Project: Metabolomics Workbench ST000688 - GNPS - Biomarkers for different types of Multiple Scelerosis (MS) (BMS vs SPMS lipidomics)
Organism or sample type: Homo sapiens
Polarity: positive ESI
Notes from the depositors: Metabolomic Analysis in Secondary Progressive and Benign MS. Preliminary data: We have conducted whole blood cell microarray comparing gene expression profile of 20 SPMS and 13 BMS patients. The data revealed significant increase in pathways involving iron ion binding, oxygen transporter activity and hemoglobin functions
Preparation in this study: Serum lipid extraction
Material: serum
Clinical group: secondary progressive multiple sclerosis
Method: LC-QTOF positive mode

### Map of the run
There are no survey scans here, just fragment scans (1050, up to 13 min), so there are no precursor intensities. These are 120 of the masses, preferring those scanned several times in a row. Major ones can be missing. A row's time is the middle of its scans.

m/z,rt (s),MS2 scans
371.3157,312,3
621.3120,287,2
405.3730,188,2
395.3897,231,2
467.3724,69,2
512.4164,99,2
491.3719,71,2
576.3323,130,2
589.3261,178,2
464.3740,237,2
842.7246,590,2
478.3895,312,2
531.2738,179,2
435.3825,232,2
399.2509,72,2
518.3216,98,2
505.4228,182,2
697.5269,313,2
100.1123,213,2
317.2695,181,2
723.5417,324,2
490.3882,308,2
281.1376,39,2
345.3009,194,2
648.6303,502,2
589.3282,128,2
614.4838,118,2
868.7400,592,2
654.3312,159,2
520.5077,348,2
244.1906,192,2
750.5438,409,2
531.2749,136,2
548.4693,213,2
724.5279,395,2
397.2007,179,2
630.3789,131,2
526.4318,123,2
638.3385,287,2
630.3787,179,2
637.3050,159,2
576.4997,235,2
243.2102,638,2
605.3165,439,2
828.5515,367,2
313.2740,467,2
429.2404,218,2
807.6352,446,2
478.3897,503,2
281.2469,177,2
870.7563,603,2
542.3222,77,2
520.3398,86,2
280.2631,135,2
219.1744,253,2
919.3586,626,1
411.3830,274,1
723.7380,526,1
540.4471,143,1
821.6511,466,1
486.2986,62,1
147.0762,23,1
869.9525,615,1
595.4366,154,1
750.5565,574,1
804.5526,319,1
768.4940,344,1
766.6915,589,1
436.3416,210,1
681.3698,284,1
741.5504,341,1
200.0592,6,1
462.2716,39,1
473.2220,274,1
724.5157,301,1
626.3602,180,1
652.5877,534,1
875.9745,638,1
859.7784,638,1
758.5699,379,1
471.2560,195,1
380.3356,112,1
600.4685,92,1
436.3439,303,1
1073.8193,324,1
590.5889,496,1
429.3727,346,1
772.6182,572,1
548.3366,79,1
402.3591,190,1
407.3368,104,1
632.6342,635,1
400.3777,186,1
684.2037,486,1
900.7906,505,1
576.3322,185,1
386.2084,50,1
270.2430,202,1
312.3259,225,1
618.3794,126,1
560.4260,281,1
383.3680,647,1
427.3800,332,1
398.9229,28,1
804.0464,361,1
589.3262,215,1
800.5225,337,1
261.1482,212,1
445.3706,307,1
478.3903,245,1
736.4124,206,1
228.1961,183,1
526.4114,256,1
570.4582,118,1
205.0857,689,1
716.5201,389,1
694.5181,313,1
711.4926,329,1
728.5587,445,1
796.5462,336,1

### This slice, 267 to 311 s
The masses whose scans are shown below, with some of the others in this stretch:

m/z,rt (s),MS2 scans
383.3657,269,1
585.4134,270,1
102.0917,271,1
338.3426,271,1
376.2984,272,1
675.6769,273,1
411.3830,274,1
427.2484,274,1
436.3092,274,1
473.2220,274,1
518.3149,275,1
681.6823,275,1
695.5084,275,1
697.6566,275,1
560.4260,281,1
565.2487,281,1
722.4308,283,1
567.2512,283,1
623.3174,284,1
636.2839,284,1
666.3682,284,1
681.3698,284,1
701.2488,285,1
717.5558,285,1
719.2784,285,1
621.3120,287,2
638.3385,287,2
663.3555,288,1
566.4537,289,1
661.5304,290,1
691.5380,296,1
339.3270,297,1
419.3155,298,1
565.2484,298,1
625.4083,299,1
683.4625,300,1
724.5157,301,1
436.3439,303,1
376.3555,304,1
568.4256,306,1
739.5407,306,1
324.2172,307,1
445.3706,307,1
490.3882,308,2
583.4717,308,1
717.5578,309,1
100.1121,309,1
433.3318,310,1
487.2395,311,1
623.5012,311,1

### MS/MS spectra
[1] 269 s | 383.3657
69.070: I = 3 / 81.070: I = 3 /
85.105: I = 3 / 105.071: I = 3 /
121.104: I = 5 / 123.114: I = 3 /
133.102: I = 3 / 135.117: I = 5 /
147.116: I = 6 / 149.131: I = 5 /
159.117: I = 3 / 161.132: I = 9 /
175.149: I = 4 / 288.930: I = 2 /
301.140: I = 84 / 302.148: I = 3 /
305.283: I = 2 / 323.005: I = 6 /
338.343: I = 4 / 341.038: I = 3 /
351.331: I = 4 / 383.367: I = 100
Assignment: Ion formula probably C28H47+. This scan alone may not settle the call.

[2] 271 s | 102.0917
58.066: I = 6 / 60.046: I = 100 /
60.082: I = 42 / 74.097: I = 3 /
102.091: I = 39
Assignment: Ion formula probably C5H12NO+.

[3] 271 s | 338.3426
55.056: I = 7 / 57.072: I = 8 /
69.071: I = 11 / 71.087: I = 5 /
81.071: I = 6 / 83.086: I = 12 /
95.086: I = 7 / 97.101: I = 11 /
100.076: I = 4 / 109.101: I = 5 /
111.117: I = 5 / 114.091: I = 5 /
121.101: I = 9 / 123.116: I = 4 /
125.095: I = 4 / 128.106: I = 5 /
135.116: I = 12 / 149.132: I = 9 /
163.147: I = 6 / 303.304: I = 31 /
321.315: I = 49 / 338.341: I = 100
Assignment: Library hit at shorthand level: FA 22:1 amide | C22H43NO | [M+H]+. (fatty acid amide).
Peaks: 338.341 C22H44NO+ (precursor); 321.315 C22H41O+ (loss of NH3); 303.304 C22H39+ (loss of H2O + NH3); 163.147 C12H19+; 149.132 C11H17+; 135.116 C10H15+; 128.106 C7H14NO+; 125.095 C8H13O+; 123.116 C9H15+; 121.101 C9H13+; 114.091 C6H12NO+; 111.117 C8H15+; 109.101 C8H13+; 100.076 C5H10NO+; 97.101 C7H13+; 95.086 C7H11+; 83.086 C6H11+; 81.071 C6H9+

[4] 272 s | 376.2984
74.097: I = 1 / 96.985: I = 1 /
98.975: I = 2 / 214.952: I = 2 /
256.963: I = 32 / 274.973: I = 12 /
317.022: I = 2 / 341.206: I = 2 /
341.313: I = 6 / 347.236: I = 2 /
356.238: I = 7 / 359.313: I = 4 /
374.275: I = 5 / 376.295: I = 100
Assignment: Comes out with scan 3, and together they fit one molecule, C22H43NO, as [M+H]+ there and [M+K]+ here. The ion is then C22H43KNO+.

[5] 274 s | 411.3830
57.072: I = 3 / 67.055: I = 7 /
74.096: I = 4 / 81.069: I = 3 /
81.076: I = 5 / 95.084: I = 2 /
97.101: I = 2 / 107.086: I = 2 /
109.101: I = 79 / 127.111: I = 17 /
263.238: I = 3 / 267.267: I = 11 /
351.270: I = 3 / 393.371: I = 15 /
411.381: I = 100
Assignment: The ion is C26H51O3+. Confidence 1.00. Likely class: Fatty Acyls.
Peaks: 411.381 C26H51O3+ (precursor); 393.371 C26H49O2+ (loss of H2O); 267.267 C18H35O+; 127.111 C8H15O+; 109.101 C8H13+

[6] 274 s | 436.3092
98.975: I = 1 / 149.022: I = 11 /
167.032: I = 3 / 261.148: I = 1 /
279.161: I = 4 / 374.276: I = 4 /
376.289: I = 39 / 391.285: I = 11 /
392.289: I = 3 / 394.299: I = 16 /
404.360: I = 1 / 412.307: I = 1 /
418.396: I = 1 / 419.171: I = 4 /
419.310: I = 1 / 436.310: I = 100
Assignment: Losses from the precursor: C2H2O to 394.299, CH3NO to 391.285, C2H4O2 to 376.289. Candidate ion formulas, none certain: C22H46NO5S+, score 0.45.

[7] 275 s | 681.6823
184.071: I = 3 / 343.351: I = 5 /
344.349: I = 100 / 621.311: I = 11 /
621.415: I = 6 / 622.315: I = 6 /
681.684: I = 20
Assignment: Candidate ion formulas, none certain: C43H89N2O3+, score 0.18.

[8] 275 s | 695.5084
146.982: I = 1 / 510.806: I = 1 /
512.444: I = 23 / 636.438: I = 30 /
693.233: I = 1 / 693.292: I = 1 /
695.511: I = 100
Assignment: Ion C37H73N2NaO6P+, likely [M+Na]+ of C37H73N2O6P; structure open. Confidence 0.99. Likely class: Sphingolipids.
Peaks: 695.511 C37H73N2NaO6P+ (precursor); 636.438 C34H64NNaO6P+ (loss of C3H9N)

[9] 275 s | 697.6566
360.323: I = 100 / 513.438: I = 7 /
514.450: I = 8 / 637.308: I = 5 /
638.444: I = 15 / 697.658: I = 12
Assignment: Comes out with scan 3, and the two masses fit one molecule, C22H43NO, as [M+H]+ there and [2M+Na]+ here. So this ion is probably C44H86N2NaO2+.
Peaks: 697.658 C44H86N2NaO2+ (precursor); 513.438 C31H58N2NaO2+

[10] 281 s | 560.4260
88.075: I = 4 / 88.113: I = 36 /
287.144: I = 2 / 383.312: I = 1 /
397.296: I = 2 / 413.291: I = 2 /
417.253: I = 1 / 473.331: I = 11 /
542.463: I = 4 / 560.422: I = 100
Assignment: Low-mass fragments fit 88.113 C5H14N+, 88.075 C4H10NO+.

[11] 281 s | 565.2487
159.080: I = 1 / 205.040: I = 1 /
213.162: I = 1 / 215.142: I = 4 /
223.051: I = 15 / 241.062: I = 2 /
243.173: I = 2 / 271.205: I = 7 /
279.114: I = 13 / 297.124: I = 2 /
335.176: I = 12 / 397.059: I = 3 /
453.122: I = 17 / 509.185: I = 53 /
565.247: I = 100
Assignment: Ion formula probably C29H43O7P2+. Confidence 0.58.
Peaks: 565.247 C29H43O7P2+ (precursor); 509.185 C25H35O7P2+ (loss of C4H8); 453.122 C21H27O7P2+; 397.059 C17H19O7P2+; 279.114 C15H20O3P+; 271.205 C19H27O+; 241.062 C11H14O4P+; 223.051 C11H12O3P+; 215.142 C15H19O+

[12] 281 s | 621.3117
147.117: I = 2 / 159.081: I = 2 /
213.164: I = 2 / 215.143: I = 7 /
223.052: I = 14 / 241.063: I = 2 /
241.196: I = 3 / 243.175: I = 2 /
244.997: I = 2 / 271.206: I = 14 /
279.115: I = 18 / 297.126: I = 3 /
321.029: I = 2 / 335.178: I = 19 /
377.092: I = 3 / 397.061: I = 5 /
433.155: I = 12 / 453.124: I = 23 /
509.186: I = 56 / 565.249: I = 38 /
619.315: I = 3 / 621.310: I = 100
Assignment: Ion C33H51O7P2+, likely [M+H]+ of C33H50O7P2; structure open. Confidence 0.96. Likely class: Benzene and substituted derivatives.
Peaks: 621.310 C33H51O7P2+ (precursor); 565.249 C29H43O7P2+ (loss of C4H8); 509.186 C25H35O7P2+; 453.124 C21H27O7P2+; 433.155 C19H31O7P2+; 397.061 C17H19O7P2+; 377.092 C15H23O7P2+; 271.206 C19H27O+; 243.175 C17H23O+; 241.196 C18H25+; 223.052 C11H12O3P+; 215.143 C15H19O+

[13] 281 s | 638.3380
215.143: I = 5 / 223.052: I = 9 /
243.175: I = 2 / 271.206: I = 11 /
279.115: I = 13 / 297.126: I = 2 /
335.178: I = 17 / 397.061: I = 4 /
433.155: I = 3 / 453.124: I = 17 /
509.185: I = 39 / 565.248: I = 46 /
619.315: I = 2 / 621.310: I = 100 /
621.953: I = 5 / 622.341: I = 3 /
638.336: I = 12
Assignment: Appears at about the same time as scan 12, and together they fit one molecule, C33H50O7P2, as [M+H]+ there and [M+NH4]+ here. So this ion is probably C33H54NO7P2+.
Peaks: 638.336 C33H54NO7P2+ (precursor); 621.310 C33H51O7P2+ (loss of NH3); 565.248 C29H43O7P2+ (loss of C4H11N); 509.185 C25H35O7P2+; 453.124 C21H27O7P2+; 397.061 C17H19O7P2+; 271.206 C19H27O+; 223.052 C11H12O3P+; 215.143 C15H19O+
Ranked candidates for C33H50O7P2 [M+NH4]+: CC(C)(C)c1ccc(OP2OCC3(CO2)COP(=O)(Oc2ccc(C(C)(C)C)cc2C(C)(C)C)OC3)c(C(C)(C)C)c1: 0.39; not listed: 0.61

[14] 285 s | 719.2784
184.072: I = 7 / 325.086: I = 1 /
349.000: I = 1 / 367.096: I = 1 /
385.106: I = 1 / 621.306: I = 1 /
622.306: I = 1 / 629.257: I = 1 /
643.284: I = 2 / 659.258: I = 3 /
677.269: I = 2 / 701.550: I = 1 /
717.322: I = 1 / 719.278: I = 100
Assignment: Losses from the precursor: C2H2O to 677.269, C2H4O2 to 659.258.

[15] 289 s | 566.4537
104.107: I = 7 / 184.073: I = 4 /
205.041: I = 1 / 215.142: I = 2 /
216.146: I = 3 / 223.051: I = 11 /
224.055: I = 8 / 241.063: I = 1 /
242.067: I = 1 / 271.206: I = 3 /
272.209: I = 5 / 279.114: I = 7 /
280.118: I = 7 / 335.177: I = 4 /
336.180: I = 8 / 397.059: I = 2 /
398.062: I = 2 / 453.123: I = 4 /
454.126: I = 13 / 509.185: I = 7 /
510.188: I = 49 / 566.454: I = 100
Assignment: Ion formula probably C30H65NO6P+.

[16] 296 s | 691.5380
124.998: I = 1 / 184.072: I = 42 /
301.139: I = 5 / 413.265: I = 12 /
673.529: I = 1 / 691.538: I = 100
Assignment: Ion C37H76N2O7P+, likely [M+H]+ of C37H75N2O7P; structure open. Confidence 0.85. Likely class: Sphingolipids.
Peaks: 691.538 C37H76N2O7P+ (precursor); 413.265 C19H42O7P+; 184.072 C5H15NO4P+

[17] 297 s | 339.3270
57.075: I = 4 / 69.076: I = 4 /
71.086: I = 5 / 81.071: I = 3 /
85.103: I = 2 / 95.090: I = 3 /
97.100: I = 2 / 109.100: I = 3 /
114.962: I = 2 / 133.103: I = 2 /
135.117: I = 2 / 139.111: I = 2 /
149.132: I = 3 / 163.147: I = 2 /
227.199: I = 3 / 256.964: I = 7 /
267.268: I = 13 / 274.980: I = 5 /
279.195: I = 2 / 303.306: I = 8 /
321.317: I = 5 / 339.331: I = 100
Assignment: Losses from the precursor: H2O to 321.317, 2 H2O to 303.306. Low-mass fragments fit 135.117 C10H15+, 71.086 C5H11+.

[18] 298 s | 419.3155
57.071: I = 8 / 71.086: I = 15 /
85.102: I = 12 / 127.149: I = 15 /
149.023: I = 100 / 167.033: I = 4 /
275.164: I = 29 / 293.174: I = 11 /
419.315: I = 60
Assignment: [M+H]+ of C26H42O4; probably Diisononyl phthalate, CC(C)CCCCCCOC(=O)c1ccccc1C(=O)OCCCCCCC(C)C or a near isomer. Confidence 0.76. Likely class: Benzene and substituted derivatives.
Peaks: 419.315 C26H43O4+ (precursor); 293.174 C17H25O4+; 275.164 C17H23O3+; 167.033 C8H7O4+; 149.023 C8H5O3+; 127.149 C9H19+; 71.086 C5H11+

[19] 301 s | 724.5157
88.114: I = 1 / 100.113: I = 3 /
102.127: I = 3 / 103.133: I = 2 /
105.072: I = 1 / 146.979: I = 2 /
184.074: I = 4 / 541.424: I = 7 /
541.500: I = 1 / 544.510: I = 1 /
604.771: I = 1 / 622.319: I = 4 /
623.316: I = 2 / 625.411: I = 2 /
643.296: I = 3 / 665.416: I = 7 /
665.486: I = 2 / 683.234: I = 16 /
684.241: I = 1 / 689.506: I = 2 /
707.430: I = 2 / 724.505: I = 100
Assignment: Low-mass fragments fit 102.127 C6H16N+, 100.113 C6H14N+.

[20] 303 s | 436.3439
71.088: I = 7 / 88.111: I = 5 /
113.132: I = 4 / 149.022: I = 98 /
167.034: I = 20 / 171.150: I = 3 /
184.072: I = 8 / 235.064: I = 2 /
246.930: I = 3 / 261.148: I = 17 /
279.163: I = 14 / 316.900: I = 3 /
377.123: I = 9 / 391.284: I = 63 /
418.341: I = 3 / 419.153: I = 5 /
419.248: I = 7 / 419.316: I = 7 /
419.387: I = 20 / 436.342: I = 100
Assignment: Appears at about the same time as scan 18, and the two masses fit one molecule, C26H42O4, as [M+H]+ there and [M+NH4]+ here. The ion is then C26H46NO4+.
Peaks: 436.342 C26H46NO4+ (precursor); 419.316 C26H43O4+ (loss of NH3); 391.284 C24H39O4+ (loss of C2H7N); 167.034 C8H7O4+; 149.022 C8H5O3+

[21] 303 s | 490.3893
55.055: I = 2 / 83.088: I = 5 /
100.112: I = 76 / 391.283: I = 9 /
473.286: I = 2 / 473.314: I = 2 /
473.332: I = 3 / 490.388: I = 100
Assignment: Ion C30H52NO4+, likely [M+H]+ of C30H51NO4; structure open. Confidence 0.86.
Peaks: 490.388 C30H52NO4+ (precursor); 391.283 C24H39O4+ (loss of C6H13N); 100.112 C6H14N+

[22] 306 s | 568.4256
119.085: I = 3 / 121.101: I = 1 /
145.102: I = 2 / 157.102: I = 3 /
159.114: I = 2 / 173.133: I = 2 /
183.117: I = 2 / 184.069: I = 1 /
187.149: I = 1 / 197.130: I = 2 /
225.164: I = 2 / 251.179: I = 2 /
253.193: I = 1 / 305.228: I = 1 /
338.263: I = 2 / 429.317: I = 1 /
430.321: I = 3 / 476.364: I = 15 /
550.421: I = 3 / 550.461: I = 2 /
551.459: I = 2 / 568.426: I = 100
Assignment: Low-mass fragments fit 173.133 C13H17+, 157.102 C12H13+, 145.102 C11H13+, 121.101 C9H13+, 119.085 C9H11+.

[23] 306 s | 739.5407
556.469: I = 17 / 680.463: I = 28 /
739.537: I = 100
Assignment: Ion C39H77N2NaO7P+, likely [M+Na]+ of C39H77N2O7P; structure open. Confidence 0.94. Likely class: Sphingolipids.
Peaks: 739.537 C39H77N2NaO7P+ (precursor); 680.463 C36H68NNaO7P+ (loss of C3H9N)

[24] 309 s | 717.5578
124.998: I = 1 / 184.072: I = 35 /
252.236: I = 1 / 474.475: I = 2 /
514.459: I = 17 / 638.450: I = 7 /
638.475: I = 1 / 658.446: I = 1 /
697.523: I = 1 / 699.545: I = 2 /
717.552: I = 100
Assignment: Appears at about the same time as scan 23, and the two masses fit one molecule, C39H77N2O7P, as [M+Na]+ there and [M+H]+ here. That would make the ion C39H78N2O7P+.
Peaks: 717.552 C39H78N2O7P+ (precursor); 699.545 C39H76N2O6P+ (loss of H2O); 184.072 C5H15NO4P+

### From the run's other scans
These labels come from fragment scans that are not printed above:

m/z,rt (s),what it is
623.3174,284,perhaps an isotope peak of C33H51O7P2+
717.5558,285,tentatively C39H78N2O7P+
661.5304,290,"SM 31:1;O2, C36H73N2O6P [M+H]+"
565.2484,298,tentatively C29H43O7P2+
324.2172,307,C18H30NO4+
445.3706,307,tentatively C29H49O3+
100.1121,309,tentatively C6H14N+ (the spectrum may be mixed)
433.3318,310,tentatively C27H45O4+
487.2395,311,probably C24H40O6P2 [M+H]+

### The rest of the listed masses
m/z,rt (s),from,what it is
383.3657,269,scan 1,tentatively C28H47+
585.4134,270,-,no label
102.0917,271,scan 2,tentatively C5H12NO+
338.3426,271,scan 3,"putatively FA 22:1 amide, C22H43NO [M+H]+, usually a lab contaminant"
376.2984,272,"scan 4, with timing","probably [M+K]+ of the molecule that gives 338.3426 (putatively FA 22:1 amide), usually a lab contaminant"
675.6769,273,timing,"probably [2M+H]+ of the molecule that gives 338.3426 (putatively FA 22:1 amide), usually a lab contaminant"
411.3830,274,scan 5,C26H51O3+
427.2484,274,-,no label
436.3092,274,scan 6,no label
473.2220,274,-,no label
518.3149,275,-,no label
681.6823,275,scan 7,no label
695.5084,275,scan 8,probably C37H73N2O6P [M+Na]+
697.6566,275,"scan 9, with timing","probably [2M+Na]+ of the molecule that gives 338.3426 (putatively FA 22:1 amide), usually a lab contaminant"
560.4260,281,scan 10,no label
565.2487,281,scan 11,tentatively C29H43O7P2+
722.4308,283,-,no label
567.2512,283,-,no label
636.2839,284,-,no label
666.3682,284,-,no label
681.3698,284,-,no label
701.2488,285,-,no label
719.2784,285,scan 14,no label
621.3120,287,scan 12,probably C33H50O7P2 [M+H]+
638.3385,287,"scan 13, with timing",probably [M+NH4]+ of the molecule that gives 621.3120 (C33H50O7P2)
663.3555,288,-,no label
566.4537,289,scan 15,tentatively C30H65NO6P+
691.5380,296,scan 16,probably C37H75N2O7P [M+H]+
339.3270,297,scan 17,no label
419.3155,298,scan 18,"likely Diisononyl phthalate or an isomer, C26H42O4 [M+H]+, usually a lab contaminant"
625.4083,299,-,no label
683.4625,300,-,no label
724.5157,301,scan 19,no label
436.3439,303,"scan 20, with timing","probably [M+NH4]+ of the molecule that gives 419.3155 (likely Diisononyl phthalate or an isomer), usually a lab contaminant"
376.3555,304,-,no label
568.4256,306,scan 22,no label
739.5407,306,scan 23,probably C39H77N2O7P [M+Na]+
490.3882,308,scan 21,probably C30H51NO4 [M+H]+
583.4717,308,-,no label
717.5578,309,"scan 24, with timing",probably [M+H]+ of the molecule that gives 739.5407 (C39H77N2O7P)
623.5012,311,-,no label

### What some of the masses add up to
- At 271 s, 4 masses probably come from one molecule, putatively FA 22:1 amide (C22H43NO), usually a lab contaminant: 338.3426 [M+H]+, 376.2984 [M+K]+, 675.6769 [2M+H]+ and 697.6566 [2M+Na]+.
- At 287 s, 2 masses probably come from one molecule, C33H50O7P2: 621.3120 [M+H]+ and 638.3385 [M+NH4]+.
- At 298 s, 2 masses probably come from one molecule, likely Diisononyl phthalate or an isomer (C26H42O4), usually a lab contaminant: 419.3155 [M+H]+ and 436.3439 [M+NH4]+.
- At 306 s, 2 masses probably come from one molecule, C39H77N2O7P: 739.5407 [M+Na]+ and 717.5578 [M+H]+.